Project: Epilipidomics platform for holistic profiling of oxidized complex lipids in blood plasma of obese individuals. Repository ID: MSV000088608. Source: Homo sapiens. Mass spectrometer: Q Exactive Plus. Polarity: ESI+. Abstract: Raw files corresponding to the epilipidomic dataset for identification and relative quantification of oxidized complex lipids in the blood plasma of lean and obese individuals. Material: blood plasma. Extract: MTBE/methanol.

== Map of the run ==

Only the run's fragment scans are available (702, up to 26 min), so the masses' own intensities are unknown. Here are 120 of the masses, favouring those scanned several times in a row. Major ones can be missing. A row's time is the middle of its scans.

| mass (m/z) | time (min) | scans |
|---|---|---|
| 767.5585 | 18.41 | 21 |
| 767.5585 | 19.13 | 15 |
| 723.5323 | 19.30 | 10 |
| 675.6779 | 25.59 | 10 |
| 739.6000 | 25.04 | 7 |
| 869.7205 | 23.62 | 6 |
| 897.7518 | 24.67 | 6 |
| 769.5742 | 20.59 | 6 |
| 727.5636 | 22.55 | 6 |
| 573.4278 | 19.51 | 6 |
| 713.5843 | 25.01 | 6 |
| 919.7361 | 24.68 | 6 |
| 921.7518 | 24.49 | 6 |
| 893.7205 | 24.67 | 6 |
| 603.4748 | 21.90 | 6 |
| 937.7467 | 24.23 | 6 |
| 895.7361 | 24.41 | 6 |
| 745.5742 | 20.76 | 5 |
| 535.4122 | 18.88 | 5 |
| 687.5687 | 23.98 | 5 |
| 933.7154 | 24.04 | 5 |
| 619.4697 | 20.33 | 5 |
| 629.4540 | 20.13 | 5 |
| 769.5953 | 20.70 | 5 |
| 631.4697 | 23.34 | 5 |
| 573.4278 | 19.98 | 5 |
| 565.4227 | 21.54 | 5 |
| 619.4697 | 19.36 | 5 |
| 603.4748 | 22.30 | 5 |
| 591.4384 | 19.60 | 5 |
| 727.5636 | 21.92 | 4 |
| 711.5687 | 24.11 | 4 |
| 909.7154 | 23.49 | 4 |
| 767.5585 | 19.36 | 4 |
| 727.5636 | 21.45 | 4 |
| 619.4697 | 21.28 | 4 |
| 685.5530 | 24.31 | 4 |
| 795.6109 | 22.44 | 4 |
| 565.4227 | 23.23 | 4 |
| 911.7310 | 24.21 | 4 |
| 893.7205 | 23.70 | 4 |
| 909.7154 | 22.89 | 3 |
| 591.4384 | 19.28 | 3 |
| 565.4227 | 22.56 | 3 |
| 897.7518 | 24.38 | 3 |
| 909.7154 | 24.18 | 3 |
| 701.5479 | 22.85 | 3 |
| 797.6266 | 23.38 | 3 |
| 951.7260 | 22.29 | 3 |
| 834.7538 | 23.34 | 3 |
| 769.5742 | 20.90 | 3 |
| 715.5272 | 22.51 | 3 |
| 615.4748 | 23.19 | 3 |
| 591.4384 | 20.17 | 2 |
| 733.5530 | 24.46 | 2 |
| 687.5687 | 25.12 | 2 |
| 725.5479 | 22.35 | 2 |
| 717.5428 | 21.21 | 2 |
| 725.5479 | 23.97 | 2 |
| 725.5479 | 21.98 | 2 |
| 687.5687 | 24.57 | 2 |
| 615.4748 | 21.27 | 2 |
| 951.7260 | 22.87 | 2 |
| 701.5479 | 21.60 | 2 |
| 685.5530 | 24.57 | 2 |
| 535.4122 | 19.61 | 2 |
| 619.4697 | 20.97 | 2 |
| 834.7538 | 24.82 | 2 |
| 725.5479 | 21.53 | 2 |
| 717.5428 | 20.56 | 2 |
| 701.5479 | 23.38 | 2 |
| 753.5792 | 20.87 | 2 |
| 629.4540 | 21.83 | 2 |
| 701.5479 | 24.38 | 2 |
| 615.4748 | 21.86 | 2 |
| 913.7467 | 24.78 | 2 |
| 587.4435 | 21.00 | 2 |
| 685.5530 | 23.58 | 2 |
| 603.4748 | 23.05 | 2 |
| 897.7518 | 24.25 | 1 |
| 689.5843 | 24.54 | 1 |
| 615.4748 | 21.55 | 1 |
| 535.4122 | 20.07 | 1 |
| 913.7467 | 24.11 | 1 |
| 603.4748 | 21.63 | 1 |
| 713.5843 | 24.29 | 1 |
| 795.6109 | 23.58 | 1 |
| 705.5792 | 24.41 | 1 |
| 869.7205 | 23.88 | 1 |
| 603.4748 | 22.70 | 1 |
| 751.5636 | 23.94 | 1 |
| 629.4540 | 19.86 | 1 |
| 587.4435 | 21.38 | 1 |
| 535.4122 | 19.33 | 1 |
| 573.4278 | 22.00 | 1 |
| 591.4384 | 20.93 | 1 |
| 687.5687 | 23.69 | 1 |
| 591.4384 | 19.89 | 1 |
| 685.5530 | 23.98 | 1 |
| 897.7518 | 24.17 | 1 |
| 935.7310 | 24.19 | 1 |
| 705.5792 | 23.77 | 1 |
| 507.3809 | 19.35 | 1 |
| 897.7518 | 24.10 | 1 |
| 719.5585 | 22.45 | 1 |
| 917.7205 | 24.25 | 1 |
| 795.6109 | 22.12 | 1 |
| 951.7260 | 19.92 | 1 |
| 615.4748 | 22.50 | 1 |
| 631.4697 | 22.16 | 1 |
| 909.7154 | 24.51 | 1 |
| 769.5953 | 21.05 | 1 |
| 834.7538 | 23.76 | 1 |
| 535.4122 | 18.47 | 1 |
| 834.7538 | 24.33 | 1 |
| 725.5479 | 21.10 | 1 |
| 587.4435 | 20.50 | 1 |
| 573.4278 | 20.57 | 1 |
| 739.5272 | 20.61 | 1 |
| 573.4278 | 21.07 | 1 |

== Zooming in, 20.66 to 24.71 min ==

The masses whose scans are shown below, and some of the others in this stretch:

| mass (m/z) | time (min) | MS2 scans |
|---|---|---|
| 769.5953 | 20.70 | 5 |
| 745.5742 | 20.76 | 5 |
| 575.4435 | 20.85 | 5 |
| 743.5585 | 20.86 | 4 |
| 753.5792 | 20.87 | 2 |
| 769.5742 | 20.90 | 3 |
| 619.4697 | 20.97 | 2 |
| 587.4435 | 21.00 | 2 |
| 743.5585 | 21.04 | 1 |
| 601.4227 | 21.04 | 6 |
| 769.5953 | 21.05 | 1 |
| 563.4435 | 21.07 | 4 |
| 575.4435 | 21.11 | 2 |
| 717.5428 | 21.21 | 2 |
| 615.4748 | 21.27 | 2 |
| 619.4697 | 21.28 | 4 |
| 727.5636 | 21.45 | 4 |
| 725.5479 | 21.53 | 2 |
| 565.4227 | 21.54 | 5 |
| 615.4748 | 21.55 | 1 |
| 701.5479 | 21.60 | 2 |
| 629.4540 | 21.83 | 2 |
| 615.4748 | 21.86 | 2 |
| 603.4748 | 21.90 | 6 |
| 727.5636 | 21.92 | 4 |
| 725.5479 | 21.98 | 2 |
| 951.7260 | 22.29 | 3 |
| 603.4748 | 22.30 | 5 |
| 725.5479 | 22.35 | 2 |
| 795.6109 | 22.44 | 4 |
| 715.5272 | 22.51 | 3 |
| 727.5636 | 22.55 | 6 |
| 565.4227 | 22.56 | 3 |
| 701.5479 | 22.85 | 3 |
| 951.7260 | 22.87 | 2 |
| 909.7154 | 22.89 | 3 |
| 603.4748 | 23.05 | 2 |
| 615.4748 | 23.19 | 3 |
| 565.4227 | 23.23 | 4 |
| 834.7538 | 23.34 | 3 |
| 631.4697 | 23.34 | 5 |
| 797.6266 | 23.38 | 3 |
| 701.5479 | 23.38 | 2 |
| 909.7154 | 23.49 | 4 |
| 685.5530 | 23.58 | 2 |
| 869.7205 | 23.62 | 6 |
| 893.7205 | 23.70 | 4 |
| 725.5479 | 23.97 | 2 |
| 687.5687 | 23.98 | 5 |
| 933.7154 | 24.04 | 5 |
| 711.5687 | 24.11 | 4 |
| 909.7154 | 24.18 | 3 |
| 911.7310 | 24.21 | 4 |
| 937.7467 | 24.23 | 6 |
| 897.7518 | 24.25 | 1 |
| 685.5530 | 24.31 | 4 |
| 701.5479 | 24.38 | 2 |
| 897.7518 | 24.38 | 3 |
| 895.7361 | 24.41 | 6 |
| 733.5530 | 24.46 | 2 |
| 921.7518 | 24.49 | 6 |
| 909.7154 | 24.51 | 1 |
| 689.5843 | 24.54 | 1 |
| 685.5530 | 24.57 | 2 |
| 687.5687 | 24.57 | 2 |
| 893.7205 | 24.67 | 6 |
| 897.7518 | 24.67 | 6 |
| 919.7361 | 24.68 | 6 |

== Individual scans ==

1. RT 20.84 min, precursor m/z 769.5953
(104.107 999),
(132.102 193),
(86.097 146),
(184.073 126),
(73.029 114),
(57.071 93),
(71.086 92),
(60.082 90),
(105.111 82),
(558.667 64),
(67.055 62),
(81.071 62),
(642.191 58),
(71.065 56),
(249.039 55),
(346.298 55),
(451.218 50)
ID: Low-mass fragments fit 104.107 C5H14NO+, 86.097 C5H12N+, 81.071 C6H9+, 73.029 C3H5O2+. No formula scored well. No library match.

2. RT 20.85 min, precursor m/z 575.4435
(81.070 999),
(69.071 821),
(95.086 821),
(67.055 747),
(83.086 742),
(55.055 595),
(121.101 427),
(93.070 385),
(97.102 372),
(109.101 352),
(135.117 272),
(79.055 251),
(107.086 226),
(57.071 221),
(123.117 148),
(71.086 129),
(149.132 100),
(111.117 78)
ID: Low-mass fragments fit 109.101 C8H13+, 107.086 C8H11+, 97.102 C7H13+, 95.086 C7H11+, 93.070 C7H9+, 83.086 C6H11+, 81.070 C6H9+, 79.055 C6H7+, 71.086 C5H11+, 69.071 C5H9+, 67.055 C5H7+. Tentative formulas, best first: C32H64O6P+, score 0.48. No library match.

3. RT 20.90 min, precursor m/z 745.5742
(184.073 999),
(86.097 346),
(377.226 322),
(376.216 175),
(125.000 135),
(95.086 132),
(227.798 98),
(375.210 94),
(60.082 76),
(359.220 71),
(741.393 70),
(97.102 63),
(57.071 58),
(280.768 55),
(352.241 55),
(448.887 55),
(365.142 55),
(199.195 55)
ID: Low-mass fragments fit 97.102 C7H13+, 95.086 C7H11+, 86.097 C5H12N+. No formula scored well. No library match.

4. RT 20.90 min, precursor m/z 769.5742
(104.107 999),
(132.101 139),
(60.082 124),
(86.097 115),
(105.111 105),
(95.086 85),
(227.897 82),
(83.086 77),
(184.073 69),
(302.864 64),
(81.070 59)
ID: Low-mass fragments fit 104.107 C5H14NO+, 95.086 C7H11+, 86.097 C5H12N+, 83.086 C6H11+, 81.070 C6H9+. No formula scored well. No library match.

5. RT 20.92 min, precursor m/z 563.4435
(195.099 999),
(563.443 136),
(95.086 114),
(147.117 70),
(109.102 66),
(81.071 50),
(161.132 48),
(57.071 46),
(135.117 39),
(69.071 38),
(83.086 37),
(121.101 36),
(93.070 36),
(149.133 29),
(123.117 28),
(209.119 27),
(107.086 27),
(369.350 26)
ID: Tentative composition C36H60NaO3+. Class: Steroids and steroid derivatives.
Annotated peaks:
57.071 C4H9+
81.071 C6H9+
95.086 C7H11+
109.102 C8H13+
147.117 C11H15+
195.099 C9H16NaO3+
563.443 precursor
Chance of each structure for C36H60O3 [M+Na]+:
CC(C)CCCC(C)C1CCC2C3CC=C4CC(OC(=O)CCCCCCCC=O)CCC4(C)C3CCC12C, p=0.34
CC(=O)CCCCCCC(=O)OC1CCC2(C)C(=CCC3C2CCC2(C)C(C(C)CCCC(C)C)CCC32)C1, p=0.07
not listed, p=0.59

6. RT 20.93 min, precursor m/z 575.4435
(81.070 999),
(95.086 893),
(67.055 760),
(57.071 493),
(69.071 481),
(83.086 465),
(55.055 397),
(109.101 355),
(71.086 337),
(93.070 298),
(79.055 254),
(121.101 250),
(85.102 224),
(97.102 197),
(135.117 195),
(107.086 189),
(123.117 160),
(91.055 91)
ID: Low-mass fragments fit 123.117 C9H15+, 109.101 C8H13+, 107.086 C8H11+, 97.102 C7H13+, 95.086 C7H11+, 93.070 C7H9+, 91.055 C7H7+, 85.102 C6H13+, 83.086 C6H11+, 81.070 C6H9+, 79.055 C6H7+, 71.086 C5H11+, 69.071 C5H9+, 67.055 C5H7+. Tentative formulas, best first: C32H64O6P+, score 0.39. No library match.

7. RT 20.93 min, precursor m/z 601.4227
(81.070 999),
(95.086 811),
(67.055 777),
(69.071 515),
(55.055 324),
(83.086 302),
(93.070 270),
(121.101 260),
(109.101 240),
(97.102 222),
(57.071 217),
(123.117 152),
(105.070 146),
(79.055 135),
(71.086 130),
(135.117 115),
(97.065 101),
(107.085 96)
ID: Low-mass fragments fit 109.101 C8H13+, 105.070 C8H9+, 97.102 C7H13+, 97.065 C6H9O+, 95.086 C7H11+, 93.070 C7H9+, 83.086 C6H11+, 81.070 C6H9+, 79.055 C6H7+, 71.086 C5H11+, 69.071 C5H9+, 67.055 C5H7+. No formula scored well. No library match.

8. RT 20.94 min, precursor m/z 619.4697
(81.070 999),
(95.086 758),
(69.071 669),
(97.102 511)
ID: Tentatively the lipid PA O-31:1 (C34H67O7P, [M+H]+). This scan alone may not settle the call.
Annotated peaks:
69.071 C5H9+
81.070 C6H9+
95.086 C7H11+
97.102 C7H13+

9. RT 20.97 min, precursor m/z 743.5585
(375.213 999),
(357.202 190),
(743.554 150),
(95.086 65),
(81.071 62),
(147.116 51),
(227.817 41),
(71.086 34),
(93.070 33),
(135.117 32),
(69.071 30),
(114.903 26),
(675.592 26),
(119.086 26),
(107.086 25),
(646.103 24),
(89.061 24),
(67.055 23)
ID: Low-mass fragments fit 95.086 C7H11+, 81.071 C6H9+. No formula scored well. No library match.

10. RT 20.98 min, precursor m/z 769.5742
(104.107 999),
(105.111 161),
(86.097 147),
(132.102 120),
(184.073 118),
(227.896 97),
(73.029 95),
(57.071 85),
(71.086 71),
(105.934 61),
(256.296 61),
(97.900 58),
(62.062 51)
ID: Low-mass fragments fit 104.107 C5H14NO+, 86.097 C5H12N+, 73.029 C3H5O2+. No formula scored well. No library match.

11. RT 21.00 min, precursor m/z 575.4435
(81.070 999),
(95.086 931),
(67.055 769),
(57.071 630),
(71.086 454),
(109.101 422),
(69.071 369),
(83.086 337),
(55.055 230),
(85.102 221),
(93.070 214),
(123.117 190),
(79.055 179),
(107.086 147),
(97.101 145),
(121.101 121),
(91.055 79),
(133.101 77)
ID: Low-mass fragments fit 133.101 C10H13+, 123.117 C9H15+, 109.101 C8H13+, 107.086 C8H11+, 97.101 C7H13+, 95.086 C7H11+, 93.070 C7H9+, 91.055 C7H7+, 85.102 C6H13+, 83.086 C6H11+, 81.070 C6H9+, 79.055 C6H7+, 71.086 C5H11+, 69.071 C5H9+, 67.055 C5H7+. Tentative formulas, best first: C32H64O6P+, score 0.49. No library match.

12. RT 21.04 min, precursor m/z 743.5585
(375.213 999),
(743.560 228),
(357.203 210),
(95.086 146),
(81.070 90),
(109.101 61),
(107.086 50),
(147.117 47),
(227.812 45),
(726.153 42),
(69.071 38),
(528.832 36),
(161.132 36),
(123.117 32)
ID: Low-mass fragments fit 109.101 C8H13+, 107.086 C8H11+, 95.086 C7H11+, 81.070 C6H9+. No formula scored well. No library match.

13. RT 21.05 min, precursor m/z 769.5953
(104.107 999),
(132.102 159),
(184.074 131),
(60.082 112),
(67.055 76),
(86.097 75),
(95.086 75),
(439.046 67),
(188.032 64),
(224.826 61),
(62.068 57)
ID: Low-mass fragments fit 104.107 C5H14NO+, 95.086 C7H11+, 86.097 C5H12N+, 67.055 C5H7+. No formula scored well. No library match.

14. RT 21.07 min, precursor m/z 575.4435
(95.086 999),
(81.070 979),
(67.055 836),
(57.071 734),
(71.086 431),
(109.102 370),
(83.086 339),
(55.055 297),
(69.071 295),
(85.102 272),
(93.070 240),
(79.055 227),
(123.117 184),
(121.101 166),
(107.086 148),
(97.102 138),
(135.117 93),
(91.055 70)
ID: Low-mass fragments fit 135.117 C10H15+, 109.102 C8H13+, 107.086 C8H11+, 97.102 C7H13+, 95.086 C7H11+, 93.070 C7H9+, 91.055 C7H7+, 85.102 C6H13+, 83.086 C6H11+, 81.070 C6H9+, 79.055 C6H7+, 71.086 C5H11+, 67.055 C5H7+. Tentative formulas, best first: C32H64O6P+, score 0.39. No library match.

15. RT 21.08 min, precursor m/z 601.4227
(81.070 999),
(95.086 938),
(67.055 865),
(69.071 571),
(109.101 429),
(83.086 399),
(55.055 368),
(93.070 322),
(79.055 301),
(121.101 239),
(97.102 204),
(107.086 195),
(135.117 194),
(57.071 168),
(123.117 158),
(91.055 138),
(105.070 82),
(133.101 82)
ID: Low-mass fragments fit 109.101 C8H13+, 107.086 C8H11+, 105.070 C8H9+, 97.102 C7H13+, 95.086 C7H11+, 93.070 C7H9+, 91.055 C7H7+, 83.086 C6H11+, 81.070 C6H9+, 79.055 C6H7+, 69.071 C5H9+, 67.055 C5H7+. Tentative formulas, best first: C33H62O7P+, score 0.47. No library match.

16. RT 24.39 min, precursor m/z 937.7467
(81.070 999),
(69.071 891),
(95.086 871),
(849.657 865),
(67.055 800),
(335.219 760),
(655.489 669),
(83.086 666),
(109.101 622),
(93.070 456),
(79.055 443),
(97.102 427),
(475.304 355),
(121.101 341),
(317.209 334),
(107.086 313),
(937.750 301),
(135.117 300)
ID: Tentative composition C57H102NaO8+.
Annotated peaks:
67.055 C5H7+
69.071 C5H9+
79.055 C6H7+
81.070 C6H9+
83.086 C6H11+
93.070 C7H9+
95.086 C7H11+
97.102 C7H13+
107.086 C8H11+
109.101 C8H13+
135.117 C10H15+
475.304 C26H44NaO6+
937.750 precursor

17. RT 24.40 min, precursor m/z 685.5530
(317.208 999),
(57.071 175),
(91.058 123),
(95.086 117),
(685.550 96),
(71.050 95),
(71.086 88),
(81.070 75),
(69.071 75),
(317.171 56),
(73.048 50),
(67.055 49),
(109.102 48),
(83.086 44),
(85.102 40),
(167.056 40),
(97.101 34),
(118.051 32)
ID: Tentative composition C45H74NaO3+.

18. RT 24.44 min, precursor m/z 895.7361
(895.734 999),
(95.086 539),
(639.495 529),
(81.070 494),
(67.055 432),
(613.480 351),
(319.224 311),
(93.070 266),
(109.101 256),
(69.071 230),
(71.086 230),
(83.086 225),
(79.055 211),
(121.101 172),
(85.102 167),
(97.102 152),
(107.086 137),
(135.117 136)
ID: Low-mass fragments fit 109.101 C8H13+, 107.086 C8H11+, 97.102 C7H13+, 95.086 C7H11+, 93.070 C7H9+, 85.102 C6H13+, 83.086 C6H11+, 81.070 C6H9+, 79.055 C6H7+, 71.086 C5H11+, 69.071 C5H9+, 67.055 C5H7+. No formula scored well. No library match.

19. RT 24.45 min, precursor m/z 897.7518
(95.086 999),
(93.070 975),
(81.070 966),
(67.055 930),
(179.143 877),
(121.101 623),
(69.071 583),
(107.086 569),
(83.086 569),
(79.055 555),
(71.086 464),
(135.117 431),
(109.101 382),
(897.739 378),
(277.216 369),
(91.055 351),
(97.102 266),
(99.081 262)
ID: Tentative composition C57H101O7+.
Annotated peaks:
67.055 C5H7+
69.071 C5H9+
71.086 C5H11+
79.055 C6H7+
81.070 C6H9+
83.086 C6H11+
91.055 C7H7+
93.070 C7H9+
95.086 C7H11+
97.102 C7H13+
99.081 C6H11O+
107.086 C8H11+
109.101 C8H13+
135.117 C10H15+

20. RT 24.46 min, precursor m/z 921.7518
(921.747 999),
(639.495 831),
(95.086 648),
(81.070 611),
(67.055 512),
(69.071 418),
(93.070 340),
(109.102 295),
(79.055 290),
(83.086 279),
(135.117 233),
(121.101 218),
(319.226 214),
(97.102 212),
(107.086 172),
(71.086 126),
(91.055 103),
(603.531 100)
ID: Low-mass fragments fit 109.102 C8H13+, 107.086 C8H11+, 97.102 C7H13+, 95.086 C7H11+, 93.070 C7H9+, 91.055 C7H7+, 83.086 C6H11+, 81.070 C6H9+, 79.055 C6H7+, 71.086 C5H11+, 69.071 C5H9+. No formula scored well. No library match.

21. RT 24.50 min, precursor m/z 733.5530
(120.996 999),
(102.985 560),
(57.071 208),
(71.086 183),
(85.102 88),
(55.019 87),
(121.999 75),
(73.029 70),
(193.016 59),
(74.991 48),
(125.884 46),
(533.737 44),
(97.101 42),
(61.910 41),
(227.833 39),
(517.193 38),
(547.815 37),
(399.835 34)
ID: Low-mass fragments fit 85.102 C6H13+, 73.029 C3H5O2+, 71.086 C5H11+. No formula scored well. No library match.

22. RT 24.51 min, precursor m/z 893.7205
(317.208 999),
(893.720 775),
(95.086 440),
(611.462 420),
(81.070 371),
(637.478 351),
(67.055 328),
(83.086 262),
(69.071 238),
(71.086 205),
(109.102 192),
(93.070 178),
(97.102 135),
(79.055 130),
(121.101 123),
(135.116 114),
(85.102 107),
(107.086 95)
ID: Composition C55H98NaO7+; not identified further. Class: Glycerolipids.
Annotated peaks:
67.055 C5H7+
69.071 C5H9+
71.086 C5H11+
79.055 C6H7+
81.070 C6H9+
83.086 C6H11+
85.102 C6H13+
93.070 C7H9+
95.086 C7H11+
97.102 C7H13+
107.086 C8H11+
109.102 C8H13+
135.116 C10H15+
893.720 precursor

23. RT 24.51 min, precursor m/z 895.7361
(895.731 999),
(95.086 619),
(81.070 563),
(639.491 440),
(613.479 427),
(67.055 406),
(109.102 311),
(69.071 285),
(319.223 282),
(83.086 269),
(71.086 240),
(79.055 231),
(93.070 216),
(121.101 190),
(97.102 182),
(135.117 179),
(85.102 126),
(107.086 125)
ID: Low-mass fragments fit 109.102 C8H13+, 107.086 C8H11+, 97.102 C7H13+, 95.086 C7H11+, 93.070 C7H9+, 85.102 C6H13+, 83.086 C6H11+, 81.070 C6H9+, 79.055 C6H7+, 69.071 C5H9+. No formula scored well. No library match.

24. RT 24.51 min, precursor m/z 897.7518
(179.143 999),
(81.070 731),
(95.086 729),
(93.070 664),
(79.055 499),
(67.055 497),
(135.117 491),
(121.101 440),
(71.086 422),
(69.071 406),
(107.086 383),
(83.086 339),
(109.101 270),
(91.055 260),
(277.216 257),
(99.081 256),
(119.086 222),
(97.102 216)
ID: Tentative composition C57H101O7+. Class: Glycerolipids. This ion alone may not settle the call.
Annotated peaks:
67.055 C5H7+
69.071 C5H9+
71.086 C5H11+
79.055 C6H7+
81.070 C6H9+
83.086 C6H11+
91.055 C7H7+
93.070 C7H9+
95.086 C7H11+
97.102 C7H13+
99.081 C6H11O+
107.086 C8H11+
109.101 C8H13+
119.086 C9H11+
135.117 C10H15+
277.216 C18H29O2+

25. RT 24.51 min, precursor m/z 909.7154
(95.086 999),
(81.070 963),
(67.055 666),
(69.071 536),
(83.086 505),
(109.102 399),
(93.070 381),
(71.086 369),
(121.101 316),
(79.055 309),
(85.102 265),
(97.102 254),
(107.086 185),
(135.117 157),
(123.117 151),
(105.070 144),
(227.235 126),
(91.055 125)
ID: Tentative composition C55H98NaO8+. This spectrum alone may not be enough to confirm it.
Annotated peaks:
67.055 C5H7+
69.071 C5H9+
71.086 C5H11+
79.055 C6H7+
81.070 C6H9+
83.086 C6H11+
85.102 C6H13+
91.055 C7H7+
93.070 C7H9+
95.086 C7H11+
97.102 C7H13+
105.070 C8H9+
107.086 C8H11+
109.102 C8H13+
123.117 C9H15+
135.117 C10H15+

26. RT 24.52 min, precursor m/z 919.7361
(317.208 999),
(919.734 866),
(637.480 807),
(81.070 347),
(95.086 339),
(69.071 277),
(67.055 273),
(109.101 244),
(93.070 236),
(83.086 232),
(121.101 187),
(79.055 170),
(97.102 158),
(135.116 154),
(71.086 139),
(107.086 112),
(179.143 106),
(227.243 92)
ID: Low-mass fragments fit 109.101 C8H13+, 107.086 C8H11+, 97.102 C7H13+, 95.086 C7H11+, 93.070 C7H9+, 83.086 C6H11+, 81.070 C6H9+, 79.055 C6H7+, 71.086 C5H11+, 69.071 C5H9+. No formula scored well. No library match.

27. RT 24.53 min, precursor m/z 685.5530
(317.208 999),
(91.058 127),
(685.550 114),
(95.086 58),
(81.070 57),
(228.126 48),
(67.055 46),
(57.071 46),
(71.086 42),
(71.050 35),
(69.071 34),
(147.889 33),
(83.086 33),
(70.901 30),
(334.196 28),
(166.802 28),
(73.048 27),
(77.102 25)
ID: Tentative composition C45H74NaO3+. This scan alone may not settle the call.

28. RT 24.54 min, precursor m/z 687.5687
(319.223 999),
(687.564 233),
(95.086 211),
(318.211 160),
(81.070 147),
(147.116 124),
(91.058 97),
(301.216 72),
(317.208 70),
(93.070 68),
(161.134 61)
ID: Tentative composition C45H76NaO3+. This scan alone may not settle the call.

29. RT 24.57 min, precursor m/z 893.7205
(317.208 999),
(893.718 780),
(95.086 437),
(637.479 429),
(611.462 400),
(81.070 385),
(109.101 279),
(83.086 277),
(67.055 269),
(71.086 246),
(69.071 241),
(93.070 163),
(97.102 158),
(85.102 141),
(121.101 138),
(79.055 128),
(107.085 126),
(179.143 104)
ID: Low-mass fragments fit 109.101 C8H13+, 97.102 C7H13+, 95.086 C7H11+, 93.070 C7H9+, 85.102 C6H13+, 83.086 C6H11+, 81.070 C6H9+, 79.055 C6H7+, 71.086 C5H11+, 69.071 C5H9+, 67.055 C5H7+. No formula scored well. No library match.

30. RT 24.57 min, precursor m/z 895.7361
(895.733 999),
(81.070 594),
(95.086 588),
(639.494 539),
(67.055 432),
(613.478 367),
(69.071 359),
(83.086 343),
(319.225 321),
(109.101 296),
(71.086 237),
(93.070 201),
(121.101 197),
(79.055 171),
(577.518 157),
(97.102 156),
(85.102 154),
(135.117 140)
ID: Low-mass fragments fit 109.101 C8H13+, 97.102 C7H13+, 95.086 C7H11+, 93.070 C7H9+, 85.102 C6H13+, 83.086 C6H11+, 81.070 C6H9+, 79.055 C6H7+, 71.086 C5H11+, 69.071 C5H9+, 67.055 C5H7+. No formula scored well. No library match.

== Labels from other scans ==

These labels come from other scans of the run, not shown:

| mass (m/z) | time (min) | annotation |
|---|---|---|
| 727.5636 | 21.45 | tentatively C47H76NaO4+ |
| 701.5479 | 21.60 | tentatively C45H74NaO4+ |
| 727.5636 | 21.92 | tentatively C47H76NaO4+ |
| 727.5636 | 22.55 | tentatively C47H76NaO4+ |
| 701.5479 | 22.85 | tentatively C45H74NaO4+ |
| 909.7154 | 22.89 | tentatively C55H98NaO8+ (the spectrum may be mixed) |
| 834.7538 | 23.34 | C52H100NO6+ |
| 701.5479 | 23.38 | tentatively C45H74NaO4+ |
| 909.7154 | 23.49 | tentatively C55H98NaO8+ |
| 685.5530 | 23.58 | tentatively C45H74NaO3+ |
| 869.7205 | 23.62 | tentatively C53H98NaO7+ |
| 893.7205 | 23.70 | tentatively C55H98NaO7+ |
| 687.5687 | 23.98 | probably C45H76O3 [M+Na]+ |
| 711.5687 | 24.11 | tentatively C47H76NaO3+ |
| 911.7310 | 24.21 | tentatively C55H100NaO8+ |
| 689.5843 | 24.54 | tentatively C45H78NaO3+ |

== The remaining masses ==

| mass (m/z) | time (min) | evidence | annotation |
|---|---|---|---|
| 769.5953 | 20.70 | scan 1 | unknown |
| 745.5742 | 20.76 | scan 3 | unknown |
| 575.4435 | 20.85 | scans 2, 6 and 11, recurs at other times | unknown (perhaps background, or a peak's tail) |
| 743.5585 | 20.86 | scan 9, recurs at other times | unknown (perhaps background, or a peak's tail) |
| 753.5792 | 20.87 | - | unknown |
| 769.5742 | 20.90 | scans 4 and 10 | unknown |
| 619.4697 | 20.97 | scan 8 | tentatively PA O-31:1, C34H67O7P [M+H]+ |
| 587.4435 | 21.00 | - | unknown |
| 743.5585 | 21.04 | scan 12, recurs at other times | unknown (perhaps background, or a peak's tail) |
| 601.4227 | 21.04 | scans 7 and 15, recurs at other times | unknown (perhaps background, or a peak's tail) |
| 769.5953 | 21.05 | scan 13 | unknown |
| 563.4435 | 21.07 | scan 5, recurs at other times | tentatively C36H60NaO3+ (perhaps background, or a peak's tail) |
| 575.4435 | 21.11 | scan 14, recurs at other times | unknown (perhaps background, or a peak's tail) |
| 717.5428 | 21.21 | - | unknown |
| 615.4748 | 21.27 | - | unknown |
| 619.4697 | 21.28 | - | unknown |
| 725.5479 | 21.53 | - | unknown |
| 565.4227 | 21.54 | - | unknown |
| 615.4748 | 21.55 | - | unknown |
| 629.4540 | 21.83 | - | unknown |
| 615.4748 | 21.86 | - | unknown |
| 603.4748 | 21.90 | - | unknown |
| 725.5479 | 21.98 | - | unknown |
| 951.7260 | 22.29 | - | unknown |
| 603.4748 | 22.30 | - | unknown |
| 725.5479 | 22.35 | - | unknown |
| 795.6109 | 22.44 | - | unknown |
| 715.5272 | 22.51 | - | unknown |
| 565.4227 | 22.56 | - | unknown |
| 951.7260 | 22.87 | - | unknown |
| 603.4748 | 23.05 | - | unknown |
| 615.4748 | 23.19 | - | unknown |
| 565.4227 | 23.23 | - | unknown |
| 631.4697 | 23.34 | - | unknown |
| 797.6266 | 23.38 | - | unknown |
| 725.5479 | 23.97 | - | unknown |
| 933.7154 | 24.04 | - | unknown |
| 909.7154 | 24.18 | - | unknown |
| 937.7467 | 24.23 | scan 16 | tentatively C57H102NaO8+ |
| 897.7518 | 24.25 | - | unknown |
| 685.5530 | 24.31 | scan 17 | tentatively C45H74NaO3+ |
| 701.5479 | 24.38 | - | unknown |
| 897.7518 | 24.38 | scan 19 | tentatively C57H101O7+ |
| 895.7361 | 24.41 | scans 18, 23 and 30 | unknown |
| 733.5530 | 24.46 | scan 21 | unknown |
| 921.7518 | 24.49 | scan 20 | unknown |
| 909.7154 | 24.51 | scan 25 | tentatively C55H98NaO8+ |
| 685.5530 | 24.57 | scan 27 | tentatively C45H74NaO3+ |
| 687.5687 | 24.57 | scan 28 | tentatively C45H76NaO3+ |
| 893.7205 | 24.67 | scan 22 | C55H98NaO7+ |
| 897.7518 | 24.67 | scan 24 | tentatively C57H101O7+ |
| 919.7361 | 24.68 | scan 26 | unknown |